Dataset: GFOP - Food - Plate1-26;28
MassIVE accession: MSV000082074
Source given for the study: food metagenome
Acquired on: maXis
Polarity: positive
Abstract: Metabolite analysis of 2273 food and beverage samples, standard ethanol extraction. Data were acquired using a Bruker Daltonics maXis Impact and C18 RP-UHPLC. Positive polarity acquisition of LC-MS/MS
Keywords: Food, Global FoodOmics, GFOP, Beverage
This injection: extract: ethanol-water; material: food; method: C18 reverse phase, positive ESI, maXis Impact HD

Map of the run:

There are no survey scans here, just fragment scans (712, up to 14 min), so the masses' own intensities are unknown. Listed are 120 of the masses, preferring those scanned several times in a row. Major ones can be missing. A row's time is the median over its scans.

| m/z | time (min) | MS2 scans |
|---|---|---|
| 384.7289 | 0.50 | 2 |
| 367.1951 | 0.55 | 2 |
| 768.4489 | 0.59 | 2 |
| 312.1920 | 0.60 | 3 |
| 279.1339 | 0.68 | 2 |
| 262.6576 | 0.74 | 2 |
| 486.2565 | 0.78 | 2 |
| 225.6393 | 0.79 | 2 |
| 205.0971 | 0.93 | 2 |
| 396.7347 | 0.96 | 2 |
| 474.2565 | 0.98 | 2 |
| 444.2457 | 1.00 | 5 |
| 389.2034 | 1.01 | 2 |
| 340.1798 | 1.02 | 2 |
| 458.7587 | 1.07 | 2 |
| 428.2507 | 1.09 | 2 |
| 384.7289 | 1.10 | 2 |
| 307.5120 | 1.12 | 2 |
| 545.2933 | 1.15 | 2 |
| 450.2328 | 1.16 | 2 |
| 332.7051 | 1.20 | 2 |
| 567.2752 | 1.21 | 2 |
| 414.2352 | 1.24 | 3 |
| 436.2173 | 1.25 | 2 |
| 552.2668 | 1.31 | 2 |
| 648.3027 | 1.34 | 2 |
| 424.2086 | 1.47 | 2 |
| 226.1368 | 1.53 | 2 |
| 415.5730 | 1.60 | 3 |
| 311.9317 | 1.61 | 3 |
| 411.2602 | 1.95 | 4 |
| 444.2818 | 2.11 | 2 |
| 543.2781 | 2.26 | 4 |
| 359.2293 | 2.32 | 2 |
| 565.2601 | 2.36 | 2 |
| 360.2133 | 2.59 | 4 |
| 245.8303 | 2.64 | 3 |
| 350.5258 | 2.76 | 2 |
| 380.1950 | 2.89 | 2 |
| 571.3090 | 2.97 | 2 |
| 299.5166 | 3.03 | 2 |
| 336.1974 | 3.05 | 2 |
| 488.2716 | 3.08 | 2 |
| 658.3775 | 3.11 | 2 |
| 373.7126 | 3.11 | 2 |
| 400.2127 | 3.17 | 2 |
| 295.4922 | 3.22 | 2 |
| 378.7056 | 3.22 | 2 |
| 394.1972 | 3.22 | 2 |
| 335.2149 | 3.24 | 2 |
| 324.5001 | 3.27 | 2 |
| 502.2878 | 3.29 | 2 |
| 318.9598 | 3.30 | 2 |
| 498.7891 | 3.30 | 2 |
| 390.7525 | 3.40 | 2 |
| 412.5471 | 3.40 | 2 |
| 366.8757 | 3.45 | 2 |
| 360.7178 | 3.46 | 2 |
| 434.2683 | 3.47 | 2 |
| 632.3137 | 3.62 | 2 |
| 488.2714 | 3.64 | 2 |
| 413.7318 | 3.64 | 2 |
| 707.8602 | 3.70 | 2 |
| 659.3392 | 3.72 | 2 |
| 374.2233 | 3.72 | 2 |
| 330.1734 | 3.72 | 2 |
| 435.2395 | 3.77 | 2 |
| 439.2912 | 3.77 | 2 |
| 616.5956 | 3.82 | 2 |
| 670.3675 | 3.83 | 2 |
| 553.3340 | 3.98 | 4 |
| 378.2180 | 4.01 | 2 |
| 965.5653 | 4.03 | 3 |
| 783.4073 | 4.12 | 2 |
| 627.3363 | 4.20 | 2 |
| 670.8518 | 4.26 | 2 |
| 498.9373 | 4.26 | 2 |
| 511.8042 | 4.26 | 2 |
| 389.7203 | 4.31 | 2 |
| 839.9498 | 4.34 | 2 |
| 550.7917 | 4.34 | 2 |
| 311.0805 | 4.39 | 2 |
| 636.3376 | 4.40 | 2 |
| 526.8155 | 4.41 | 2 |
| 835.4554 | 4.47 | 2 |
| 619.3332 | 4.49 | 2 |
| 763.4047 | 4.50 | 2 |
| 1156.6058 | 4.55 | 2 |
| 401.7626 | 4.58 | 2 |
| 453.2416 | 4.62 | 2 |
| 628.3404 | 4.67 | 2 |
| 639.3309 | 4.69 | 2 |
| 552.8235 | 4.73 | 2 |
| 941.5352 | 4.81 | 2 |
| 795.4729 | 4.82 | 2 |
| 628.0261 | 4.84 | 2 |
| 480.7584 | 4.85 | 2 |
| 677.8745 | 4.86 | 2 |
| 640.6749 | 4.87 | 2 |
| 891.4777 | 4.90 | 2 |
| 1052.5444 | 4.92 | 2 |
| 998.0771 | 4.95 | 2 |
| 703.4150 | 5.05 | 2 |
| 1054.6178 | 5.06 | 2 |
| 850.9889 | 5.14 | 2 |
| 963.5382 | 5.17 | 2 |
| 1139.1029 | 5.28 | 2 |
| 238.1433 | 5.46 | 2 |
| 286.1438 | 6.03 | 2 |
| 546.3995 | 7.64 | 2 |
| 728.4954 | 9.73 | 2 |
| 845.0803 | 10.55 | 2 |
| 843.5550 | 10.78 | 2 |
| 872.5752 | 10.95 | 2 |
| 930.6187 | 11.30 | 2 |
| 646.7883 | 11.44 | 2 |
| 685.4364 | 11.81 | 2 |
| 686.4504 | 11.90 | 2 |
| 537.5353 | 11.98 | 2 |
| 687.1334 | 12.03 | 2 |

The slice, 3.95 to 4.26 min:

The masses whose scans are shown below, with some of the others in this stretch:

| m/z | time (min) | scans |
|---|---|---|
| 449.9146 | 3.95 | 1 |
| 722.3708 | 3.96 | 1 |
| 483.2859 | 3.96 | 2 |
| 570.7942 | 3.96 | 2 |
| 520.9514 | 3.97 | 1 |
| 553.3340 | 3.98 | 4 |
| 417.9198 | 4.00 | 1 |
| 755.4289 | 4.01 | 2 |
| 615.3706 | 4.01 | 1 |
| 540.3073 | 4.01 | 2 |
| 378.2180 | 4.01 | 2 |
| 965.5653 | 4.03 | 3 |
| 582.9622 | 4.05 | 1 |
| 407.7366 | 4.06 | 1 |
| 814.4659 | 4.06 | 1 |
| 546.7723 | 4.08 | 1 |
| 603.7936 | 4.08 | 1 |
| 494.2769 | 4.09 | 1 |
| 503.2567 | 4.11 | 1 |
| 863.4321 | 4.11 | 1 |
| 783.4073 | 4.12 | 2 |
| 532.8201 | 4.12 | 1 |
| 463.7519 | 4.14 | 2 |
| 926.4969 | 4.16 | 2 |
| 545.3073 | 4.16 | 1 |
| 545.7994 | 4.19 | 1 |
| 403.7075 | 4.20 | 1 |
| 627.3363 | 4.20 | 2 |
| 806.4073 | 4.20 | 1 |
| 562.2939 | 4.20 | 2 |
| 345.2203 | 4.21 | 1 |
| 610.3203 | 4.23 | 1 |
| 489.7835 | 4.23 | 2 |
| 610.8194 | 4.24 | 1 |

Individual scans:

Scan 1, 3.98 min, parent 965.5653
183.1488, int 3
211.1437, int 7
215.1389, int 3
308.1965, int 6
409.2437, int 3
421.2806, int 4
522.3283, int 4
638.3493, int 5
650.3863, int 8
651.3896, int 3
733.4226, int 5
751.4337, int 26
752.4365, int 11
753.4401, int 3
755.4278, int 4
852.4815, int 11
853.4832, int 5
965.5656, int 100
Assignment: Likely formula C45H76N10O13 ([M+H]+, ion C45H77N10O13+). Class: Polypeptides.
Assigned peaks: m/z 183.1488 C10H19N2O+; m/z 211.1437 C11H19N2O2+; m/z 215.1389 C10H19N2O3+; m/z 308.1965 C16H26N3O3+; m/z 965.5656 C45H77N10O13+ (precursor)
Possible structures for C45H76N10O13 [M+H]+ (probability): 51% CCC(C)C(N)C(=O)N1CCCC1C(=O)N1CCCC1C(=O)NC(CC(C)C)C(=O)NC(C(=O)NC(CCC(N)=O)C(=O)NC(C(=O)N1CCCC1C(=O)NC(C(=O)O)C(C)C)C(C)O)C(C)O; 49% other

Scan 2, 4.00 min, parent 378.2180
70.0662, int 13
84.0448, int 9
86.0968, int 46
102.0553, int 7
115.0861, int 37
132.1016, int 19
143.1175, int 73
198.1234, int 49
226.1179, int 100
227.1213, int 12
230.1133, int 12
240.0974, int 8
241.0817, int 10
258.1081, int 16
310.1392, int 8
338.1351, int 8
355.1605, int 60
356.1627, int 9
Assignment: Low-mass fragments fit 115.0861 C5H11N2O+, 102.0553 C4H8NO2+, 86.0968 C5H12N+, 84.0448 C4H6NO+. Possible markers: 86.0968 (leucine or isoleucine immonium). Formula: undetermined. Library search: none.

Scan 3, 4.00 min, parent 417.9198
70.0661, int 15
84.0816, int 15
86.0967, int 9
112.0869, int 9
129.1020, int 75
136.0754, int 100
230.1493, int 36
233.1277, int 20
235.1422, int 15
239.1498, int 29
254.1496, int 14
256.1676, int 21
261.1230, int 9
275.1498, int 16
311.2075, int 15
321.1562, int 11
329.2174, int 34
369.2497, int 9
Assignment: Low-mass fragments fit 86.0967 C5H12N+, 84.0816 C5H10N+, 70.0661 C4H8N+. Possible markers: 84.0816 (lysine or pipecolate immonium). Formula: undetermined. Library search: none.

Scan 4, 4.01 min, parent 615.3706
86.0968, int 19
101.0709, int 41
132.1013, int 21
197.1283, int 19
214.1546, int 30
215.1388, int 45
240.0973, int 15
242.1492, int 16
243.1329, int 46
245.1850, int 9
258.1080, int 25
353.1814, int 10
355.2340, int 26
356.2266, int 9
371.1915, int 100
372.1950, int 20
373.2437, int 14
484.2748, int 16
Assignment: Likely formula C28H50N6O9 ([M+H]+, ion C28H51N6O9+). This scan alone may not settle the call.
Assigned peaks: m/z 86.0968 C5H12N+; m/z 101.0709 C4H9N2O+; m/z 132.1013 C6H14NO2+; m/z 197.1283 C10H17N2O2+; m/z 214.1546 C10H20N3O2+; m/z 215.1388 C10H19N2O3+; m/z 240.0973 C10H14N3O4+; m/z 242.1492 C11H20N3O3+; m/z 243.1329 C11H19N2O4+; m/z 245.1850 C12H25N2O3+; m/z 258.1080 C10H16N3O5+; m/z 371.1915 C16H27N4O6+; m/z 373.2437 C17H33N4O5+; m/z 484.2748 C22H38N5O7+
Possible structures for C28H50N6O9 [M+H]+ (probability): 17% CC(C)CC(N)C(=O)NC(CCC(=O)O)C(=O)NC(CCC(N)=O)C(=O)NC(CC(C)C)C(=O)NC(CC(C)C)C(=O)O; 83% other

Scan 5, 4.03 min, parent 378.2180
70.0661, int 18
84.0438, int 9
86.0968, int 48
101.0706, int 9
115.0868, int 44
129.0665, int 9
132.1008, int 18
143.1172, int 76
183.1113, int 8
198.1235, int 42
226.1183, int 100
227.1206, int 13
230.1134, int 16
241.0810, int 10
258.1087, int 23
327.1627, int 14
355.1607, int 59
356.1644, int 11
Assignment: Low-mass fragments fit 115.0868 C5H11N2O+, 101.0706 C4H9N2O+, 86.0968 C5H12N+, 84.0438 C4H6NO+, 70.0661 C4H8N+. Possible markers: 86.0968 (leucine or isoleucine immonium), 70.0661 (proline immonium). Formula: undetermined. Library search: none.

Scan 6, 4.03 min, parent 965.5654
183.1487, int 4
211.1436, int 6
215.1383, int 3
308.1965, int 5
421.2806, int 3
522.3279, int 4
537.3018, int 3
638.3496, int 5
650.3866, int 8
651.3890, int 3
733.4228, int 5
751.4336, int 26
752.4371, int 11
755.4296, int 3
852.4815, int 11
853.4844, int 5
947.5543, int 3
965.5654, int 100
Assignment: Likely formula C45H76N10O13 ([M+H]+, ion C45H77N10O13+). Class: Polypeptides. This scan alone may not settle the call.
Assigned peaks: m/z 183.1487 C10H19N2O+; m/z 211.1436 C11H19N2O2+; m/z 215.1383 C10H19N2O3+; m/z 308.1965 C16H26N3O3+; m/z 947.5543 C45H75N10O12+; m/z 965.5654 C45H77N10O13+ (precursor)
Possible structures for C45H76N10O13 [M+H]+ (probability): 42% CCC(C)C(N)C(=O)N1CCCC1C(=O)N1CCCC1C(=O)NC(CC(C)C)C(=O)NC(C(=O)NC(CCC(N)=O)C(=O)NC(C(=O)N1CCCC1C(=O)NC(C(=O)O)C(C)C)C(C)O)C(C)O; 58% other

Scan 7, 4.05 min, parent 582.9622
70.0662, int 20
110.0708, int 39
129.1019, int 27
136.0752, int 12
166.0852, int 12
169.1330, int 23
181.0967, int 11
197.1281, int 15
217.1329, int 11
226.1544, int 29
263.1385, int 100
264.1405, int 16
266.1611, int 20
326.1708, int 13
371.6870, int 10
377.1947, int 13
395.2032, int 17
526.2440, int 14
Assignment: Low-mass fragments fit 110.0708 C5H8N3+. Possible markers: 110.0708 (histidine immonium). Formula: undetermined. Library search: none.

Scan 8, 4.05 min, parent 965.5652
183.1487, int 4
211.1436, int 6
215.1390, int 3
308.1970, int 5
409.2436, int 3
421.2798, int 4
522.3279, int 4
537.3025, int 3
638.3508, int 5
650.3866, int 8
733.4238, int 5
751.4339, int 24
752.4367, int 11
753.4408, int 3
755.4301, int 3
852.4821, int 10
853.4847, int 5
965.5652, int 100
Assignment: Likely formula C45H76N10O13 ([M+H]+, ion C45H77N10O13+). Class: Polypeptides.
Assigned peaks: m/z 183.1487 C10H19N2O+; m/z 211.1436 C11H19N2O2+; m/z 215.1390 C10H19N2O3+; m/z 308.1970 C16H26N3O3+; m/z 965.5652 C45H77N10O13+ (precursor)
Possible structures for C45H76N10O13 [M+H]+ (probability): 51% CCC(C)C(N)C(=O)N1CCCC1C(=O)N1CCCC1C(=O)NC(CC(C)C)C(=O)NC(C(=O)NC(CCC(N)=O)C(=O)NC(C(=O)N1CCCC1C(=O)NC(C(=O)O)C(C)C)C(C)O)C(C)O; 49% other

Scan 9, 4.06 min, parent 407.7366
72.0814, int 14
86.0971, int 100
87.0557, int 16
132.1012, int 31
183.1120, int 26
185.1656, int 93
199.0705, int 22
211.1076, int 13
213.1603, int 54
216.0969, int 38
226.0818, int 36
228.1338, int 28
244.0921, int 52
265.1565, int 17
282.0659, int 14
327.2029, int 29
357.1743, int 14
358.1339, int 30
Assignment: Low-mass fragments fit 87.0557 C3H7N2O+, 86.0971 C5H12N+, 72.0814 C4H10N+. Possible markers: 86.0971 (leucine or isoleucine immonium). Formula: undetermined. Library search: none.

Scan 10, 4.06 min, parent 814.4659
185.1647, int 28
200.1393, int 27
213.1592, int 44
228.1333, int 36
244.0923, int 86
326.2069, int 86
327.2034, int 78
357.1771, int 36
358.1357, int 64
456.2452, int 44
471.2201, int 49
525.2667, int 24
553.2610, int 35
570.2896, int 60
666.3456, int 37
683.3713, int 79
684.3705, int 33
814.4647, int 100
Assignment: Ion formula probably C36H64N9O12+.
Assigned peaks: m/z 185.1647 C10H21N2O+; m/z 200.1393 C9H18N3O2+; m/z 213.1592 C11H21N2O2+; m/z 228.1333 C10H18N3O3+; m/z 814.4647 C36H64N9O12+ (precursor)

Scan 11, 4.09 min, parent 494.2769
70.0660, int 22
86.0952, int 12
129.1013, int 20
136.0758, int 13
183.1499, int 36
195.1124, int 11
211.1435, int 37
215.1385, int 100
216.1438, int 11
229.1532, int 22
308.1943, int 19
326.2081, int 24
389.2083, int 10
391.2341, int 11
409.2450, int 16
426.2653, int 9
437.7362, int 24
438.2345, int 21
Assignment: Low-mass fragments fit 70.0660 C4H8N+. Possible markers: 70.0660 (proline immonium). Formula: undetermined. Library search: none.

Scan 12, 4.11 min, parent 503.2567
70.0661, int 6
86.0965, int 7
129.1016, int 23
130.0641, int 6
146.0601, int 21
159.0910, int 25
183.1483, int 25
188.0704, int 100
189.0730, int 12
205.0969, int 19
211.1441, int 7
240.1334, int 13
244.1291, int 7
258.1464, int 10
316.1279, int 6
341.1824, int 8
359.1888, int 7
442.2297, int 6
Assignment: Low-mass fragments fit 159.0910 C10H11N2+, 86.0965 C5H12N+, 70.0661 C4H8N+. Possible markers: 159.0910 (tryptophan immonium). Formula: undetermined. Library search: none.

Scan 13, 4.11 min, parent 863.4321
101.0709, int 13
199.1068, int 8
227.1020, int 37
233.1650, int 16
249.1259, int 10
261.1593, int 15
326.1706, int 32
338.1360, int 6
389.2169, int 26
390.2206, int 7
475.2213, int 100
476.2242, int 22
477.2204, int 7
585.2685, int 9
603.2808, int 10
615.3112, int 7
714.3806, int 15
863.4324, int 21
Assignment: Low-mass fragments fit 101.0709 C4H9N2O+. Formula: undetermined. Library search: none.

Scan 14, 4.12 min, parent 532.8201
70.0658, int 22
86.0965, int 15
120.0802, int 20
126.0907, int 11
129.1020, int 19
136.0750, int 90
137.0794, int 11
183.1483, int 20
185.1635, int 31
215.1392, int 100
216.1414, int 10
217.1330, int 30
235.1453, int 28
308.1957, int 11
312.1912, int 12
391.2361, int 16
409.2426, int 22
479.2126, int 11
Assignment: Low-mass fragments fit 120.0802 C8H10N+, 86.0965 C5H12N+, 70.0658 C4H8N+. Possible markers: 120.0802 (phenylalanine immonium), 86.0965 (leucine or isoleucine immonium), 70.0658 (proline immonium). Formula: undetermined. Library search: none.

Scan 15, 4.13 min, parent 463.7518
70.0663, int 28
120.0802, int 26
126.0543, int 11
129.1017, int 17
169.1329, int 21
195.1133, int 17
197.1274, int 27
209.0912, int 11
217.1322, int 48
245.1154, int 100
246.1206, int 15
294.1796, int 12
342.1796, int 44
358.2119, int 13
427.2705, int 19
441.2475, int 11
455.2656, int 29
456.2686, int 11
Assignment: Low-mass fragments fit 120.0802 C8H10N+. Possible markers: 120.0802 (phenylalanine immonium). Formula: undetermined. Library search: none.

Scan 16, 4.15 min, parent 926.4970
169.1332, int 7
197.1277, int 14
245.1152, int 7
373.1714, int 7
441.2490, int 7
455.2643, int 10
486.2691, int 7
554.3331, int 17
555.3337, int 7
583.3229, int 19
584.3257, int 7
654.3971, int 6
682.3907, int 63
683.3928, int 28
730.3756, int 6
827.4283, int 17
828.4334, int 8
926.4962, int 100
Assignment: Tentatively CCC(C)C(NC(=O)C(Cc1ccccc1)NC(=O)C1CCCN1C(=O)C1CCCN1C(=O)C(N)C(C)C)C(=O)NC(CCC(N)=O)C(=O)N1CCCC1C(=O)NC(CCC(=O)O)C(=O)O or a related isomer (C45H67N9O12, [M+H]+).
Assigned peaks: m/z 169.1332 C9H17N2O+; m/z 197.1277 C10H17N2O2+; m/z 245.1152 C11H13N6O+; m/z 827.4283 C40H59N8O11+; m/z 926.4962 C45H68N9O12+ (precursor)

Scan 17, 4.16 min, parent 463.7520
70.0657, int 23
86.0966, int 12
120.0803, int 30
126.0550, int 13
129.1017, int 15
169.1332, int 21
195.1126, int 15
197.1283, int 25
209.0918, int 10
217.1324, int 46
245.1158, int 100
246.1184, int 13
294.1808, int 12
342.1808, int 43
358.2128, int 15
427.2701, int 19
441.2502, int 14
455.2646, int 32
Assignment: Low-mass fragments fit 120.0803 C8H10N+, 86.0966 C5H12N+, 70.0657 C4H8N+. Possible markers: 120.0803 (phenylalanine immonium), 70.0657 (proline immonium). Formula: undetermined. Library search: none.

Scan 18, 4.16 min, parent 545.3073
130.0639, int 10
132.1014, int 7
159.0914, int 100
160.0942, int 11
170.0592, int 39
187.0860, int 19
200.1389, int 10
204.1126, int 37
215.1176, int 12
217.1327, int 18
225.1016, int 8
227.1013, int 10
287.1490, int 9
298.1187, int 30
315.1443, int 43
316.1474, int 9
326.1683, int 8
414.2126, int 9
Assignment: Likely formula C27H40N6O6 ([M+H]+, ion C27H41N6O6+).
Assigned peaks: m/z 132.1014 C6H14NO2+; m/z 159.0914 C10H11N2+; m/z 170.0592 C11H8NO+; m/z 187.0860 C11H11N2O+; m/z 200.1389 C9H18N3O2+; m/z 204.1126 C11H14N3O+; m/z 215.1176 C13H15N2O+; m/z 217.1327 C13H17N2O+; m/z 225.1016 C14H13N2O+; m/z 298.1187 C16H16N3O3+; m/z 315.1443 C16H19N4O3+; m/z 414.2126 C21H28N5O4+
Possible structures for C27H40N6O6 [M+H]+ (probability): 12% CC(C)CC(NC(=O)C(NC(=O)C(CCC(N)=O)NC(=O)C(N)Cc1c[nH]c2ccccc12)C(C)C)C(=O)O (in silico); 7% CCC(C)C(NC(=O)C(NC(=O)C(CCC(N)=O)NC(=O)C(N)Cc1c[nH]c2ccccc12)C(C)C)C(=O)O (in silico); 81% other

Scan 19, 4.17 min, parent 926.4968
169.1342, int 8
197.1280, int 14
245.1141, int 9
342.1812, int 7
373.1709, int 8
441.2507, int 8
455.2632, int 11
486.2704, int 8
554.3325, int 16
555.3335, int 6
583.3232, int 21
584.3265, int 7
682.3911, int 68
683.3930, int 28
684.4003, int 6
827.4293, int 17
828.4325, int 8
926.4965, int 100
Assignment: Likely formula C45H67N9O12 ([M+H]+, ion C45H68N9O12+).
Assigned peaks: m/z 169.1342 C9H17N2O+; m/z 197.1280 C10H17N2O2+; m/z 342.1812 C19H24N3O3+; m/z 827.4293 C40H59N8O11+; m/z 926.4965 C45H68N9O12+ (precursor)

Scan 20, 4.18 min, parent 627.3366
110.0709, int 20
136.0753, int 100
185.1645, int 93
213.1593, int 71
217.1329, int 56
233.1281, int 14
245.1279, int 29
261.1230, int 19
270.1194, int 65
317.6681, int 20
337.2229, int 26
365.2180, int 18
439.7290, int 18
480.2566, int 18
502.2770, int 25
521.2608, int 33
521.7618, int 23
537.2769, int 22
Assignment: Formula: undetermined. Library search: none.

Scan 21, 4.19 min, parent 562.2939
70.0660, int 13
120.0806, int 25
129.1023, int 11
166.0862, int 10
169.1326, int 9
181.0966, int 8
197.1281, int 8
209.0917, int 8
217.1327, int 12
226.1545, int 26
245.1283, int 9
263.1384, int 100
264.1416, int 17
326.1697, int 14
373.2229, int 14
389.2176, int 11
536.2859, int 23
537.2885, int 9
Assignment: Low-mass fragments fit 120.0806 C8H10N+, 70.0660 C4H8N+. Possible markers: 120.0806 (phenylalanine immonium). Formula: undetermined. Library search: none.

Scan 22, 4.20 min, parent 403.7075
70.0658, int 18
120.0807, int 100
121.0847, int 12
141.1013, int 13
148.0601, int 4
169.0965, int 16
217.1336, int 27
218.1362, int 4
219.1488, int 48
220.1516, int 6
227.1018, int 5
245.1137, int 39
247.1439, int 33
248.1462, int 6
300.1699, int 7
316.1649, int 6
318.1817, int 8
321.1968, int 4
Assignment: Low-mass fragments fit 120.0807 C8H10N+, 70.0658 C4H8N+. Possible markers: 120.0807 (phenylalanine immonium), 70.0658 (proline immonium). Formula: undetermined. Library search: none.

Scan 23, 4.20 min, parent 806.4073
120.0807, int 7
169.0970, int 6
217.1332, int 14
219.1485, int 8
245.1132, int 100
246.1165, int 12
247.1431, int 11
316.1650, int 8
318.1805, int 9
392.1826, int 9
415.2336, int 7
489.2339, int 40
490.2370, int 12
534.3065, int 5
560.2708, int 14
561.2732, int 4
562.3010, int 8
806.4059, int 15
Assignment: Tentatively CC(NC(=O)C(NC(=O)C(N)Cc1ccccc1)C(C)C)C(=O)N1CCCC1C(=O)NC(Cc1ccccc1)C(=O)N1CCCC1C(=O)NC(CCC(=O)O)C(=O)O or a related isomer (C41H55N7O10, [M+H]+). Class: Carboxylic acids and derivatives.
Assigned peaks: m/z 120.0807 C8H10N+; m/z 169.0970 C8H13N2O2+; m/z 217.1332 C13H17N2O+; m/z 219.1485 C13H19N2O+; m/z 247.1431 C14H19N2O2+; m/z 316.1650 C17H22N3O3+; m/z 318.1805 C17H24N3O3+; m/z 489.2339 C24H33N4O7+; m/z 806.4059 C41H56N7O10+ (precursor)

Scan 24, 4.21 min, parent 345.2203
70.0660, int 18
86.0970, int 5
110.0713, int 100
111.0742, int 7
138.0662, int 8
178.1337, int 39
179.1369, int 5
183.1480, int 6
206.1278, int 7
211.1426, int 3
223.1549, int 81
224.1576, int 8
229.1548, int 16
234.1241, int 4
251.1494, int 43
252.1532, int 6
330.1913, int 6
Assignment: Likely magnesium adduct ion: MgC13H34N2O5Na+.

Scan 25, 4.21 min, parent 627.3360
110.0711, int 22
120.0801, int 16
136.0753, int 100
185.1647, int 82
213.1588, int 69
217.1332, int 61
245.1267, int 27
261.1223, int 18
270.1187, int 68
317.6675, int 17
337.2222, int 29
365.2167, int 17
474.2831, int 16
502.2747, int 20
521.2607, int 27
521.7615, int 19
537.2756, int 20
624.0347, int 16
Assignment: Low-mass fragments fit 120.0801 C8H10N+. Possible markers: 120.0801 (phenylalanine immonium). Formula: undetermined. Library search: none.

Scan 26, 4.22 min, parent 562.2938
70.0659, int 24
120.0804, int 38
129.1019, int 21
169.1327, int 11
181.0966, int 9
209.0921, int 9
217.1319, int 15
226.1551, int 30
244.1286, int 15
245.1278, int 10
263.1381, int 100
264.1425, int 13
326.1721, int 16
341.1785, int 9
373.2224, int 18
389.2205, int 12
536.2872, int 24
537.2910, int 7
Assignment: Low-mass fragments fit 120.0804 C8H10N+, 70.0659 C4H8N+. Possible markers: 120.0804 (phenylalanine immonium), 70.0659 (proline immonium). Formula: undetermined. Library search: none.

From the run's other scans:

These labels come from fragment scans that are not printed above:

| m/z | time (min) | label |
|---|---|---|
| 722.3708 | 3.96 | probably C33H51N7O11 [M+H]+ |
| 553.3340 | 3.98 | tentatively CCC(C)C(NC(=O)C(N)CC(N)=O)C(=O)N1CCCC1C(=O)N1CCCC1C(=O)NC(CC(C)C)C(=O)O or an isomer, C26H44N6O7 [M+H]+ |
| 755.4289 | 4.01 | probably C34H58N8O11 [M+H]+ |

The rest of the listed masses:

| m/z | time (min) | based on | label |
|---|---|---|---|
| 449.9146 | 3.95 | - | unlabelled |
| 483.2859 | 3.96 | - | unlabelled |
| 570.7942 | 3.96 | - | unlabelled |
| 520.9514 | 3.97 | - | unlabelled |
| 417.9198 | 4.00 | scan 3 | unlabelled |
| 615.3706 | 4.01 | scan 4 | probably C28H50N6O9 [M+H]+ |
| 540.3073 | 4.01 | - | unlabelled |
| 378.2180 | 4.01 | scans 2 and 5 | unlabelled |
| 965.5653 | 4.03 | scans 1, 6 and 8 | probably C45H76N10O13 [M+H]+ |
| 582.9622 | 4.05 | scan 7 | unlabelled |
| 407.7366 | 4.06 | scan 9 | unlabelled |
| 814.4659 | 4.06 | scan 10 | tentatively C36H64N9O12+ |
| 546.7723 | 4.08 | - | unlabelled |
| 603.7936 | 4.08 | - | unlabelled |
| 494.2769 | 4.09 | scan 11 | unlabelled |
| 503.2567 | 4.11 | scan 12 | unlabelled |
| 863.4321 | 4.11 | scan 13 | unlabelled |
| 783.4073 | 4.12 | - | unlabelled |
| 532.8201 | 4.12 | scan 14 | unlabelled |
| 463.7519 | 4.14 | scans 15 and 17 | unlabelled |
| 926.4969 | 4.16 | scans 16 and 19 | tentatively CCC(C)C(NC(=O)C(Cc1ccccc1)NC(=O)C1CCCN1C(=O)C1CCCN1C(=O)C(N)C(C)C)C(=O)NC(CCC(N)=O)C(=O)N1CCCC1C(=O)NC(CCC(=O)O)C(=O)O or an isomer, C45H67N9O12 [M+H]+ |
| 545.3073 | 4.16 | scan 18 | probably C27H40N6O6 [M+H]+ |
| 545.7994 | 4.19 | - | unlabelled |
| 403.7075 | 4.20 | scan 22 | unlabelled |
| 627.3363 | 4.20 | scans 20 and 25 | unlabelled |
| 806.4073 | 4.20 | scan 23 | tentatively CC(NC(=O)C(NC(=O)C(N)Cc1ccccc1)C(C)C)C(=O)N1CCCC1C(=O)NC(Cc1ccccc1)C(=O)N1CCCC1C(=O)NC(CCC(=O)O)C(=O)O or an isomer, C41H55N7O10 [M+H]+ |
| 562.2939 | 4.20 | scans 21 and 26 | unlabelled |
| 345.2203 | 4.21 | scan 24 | probably a magnesium adduct ion |
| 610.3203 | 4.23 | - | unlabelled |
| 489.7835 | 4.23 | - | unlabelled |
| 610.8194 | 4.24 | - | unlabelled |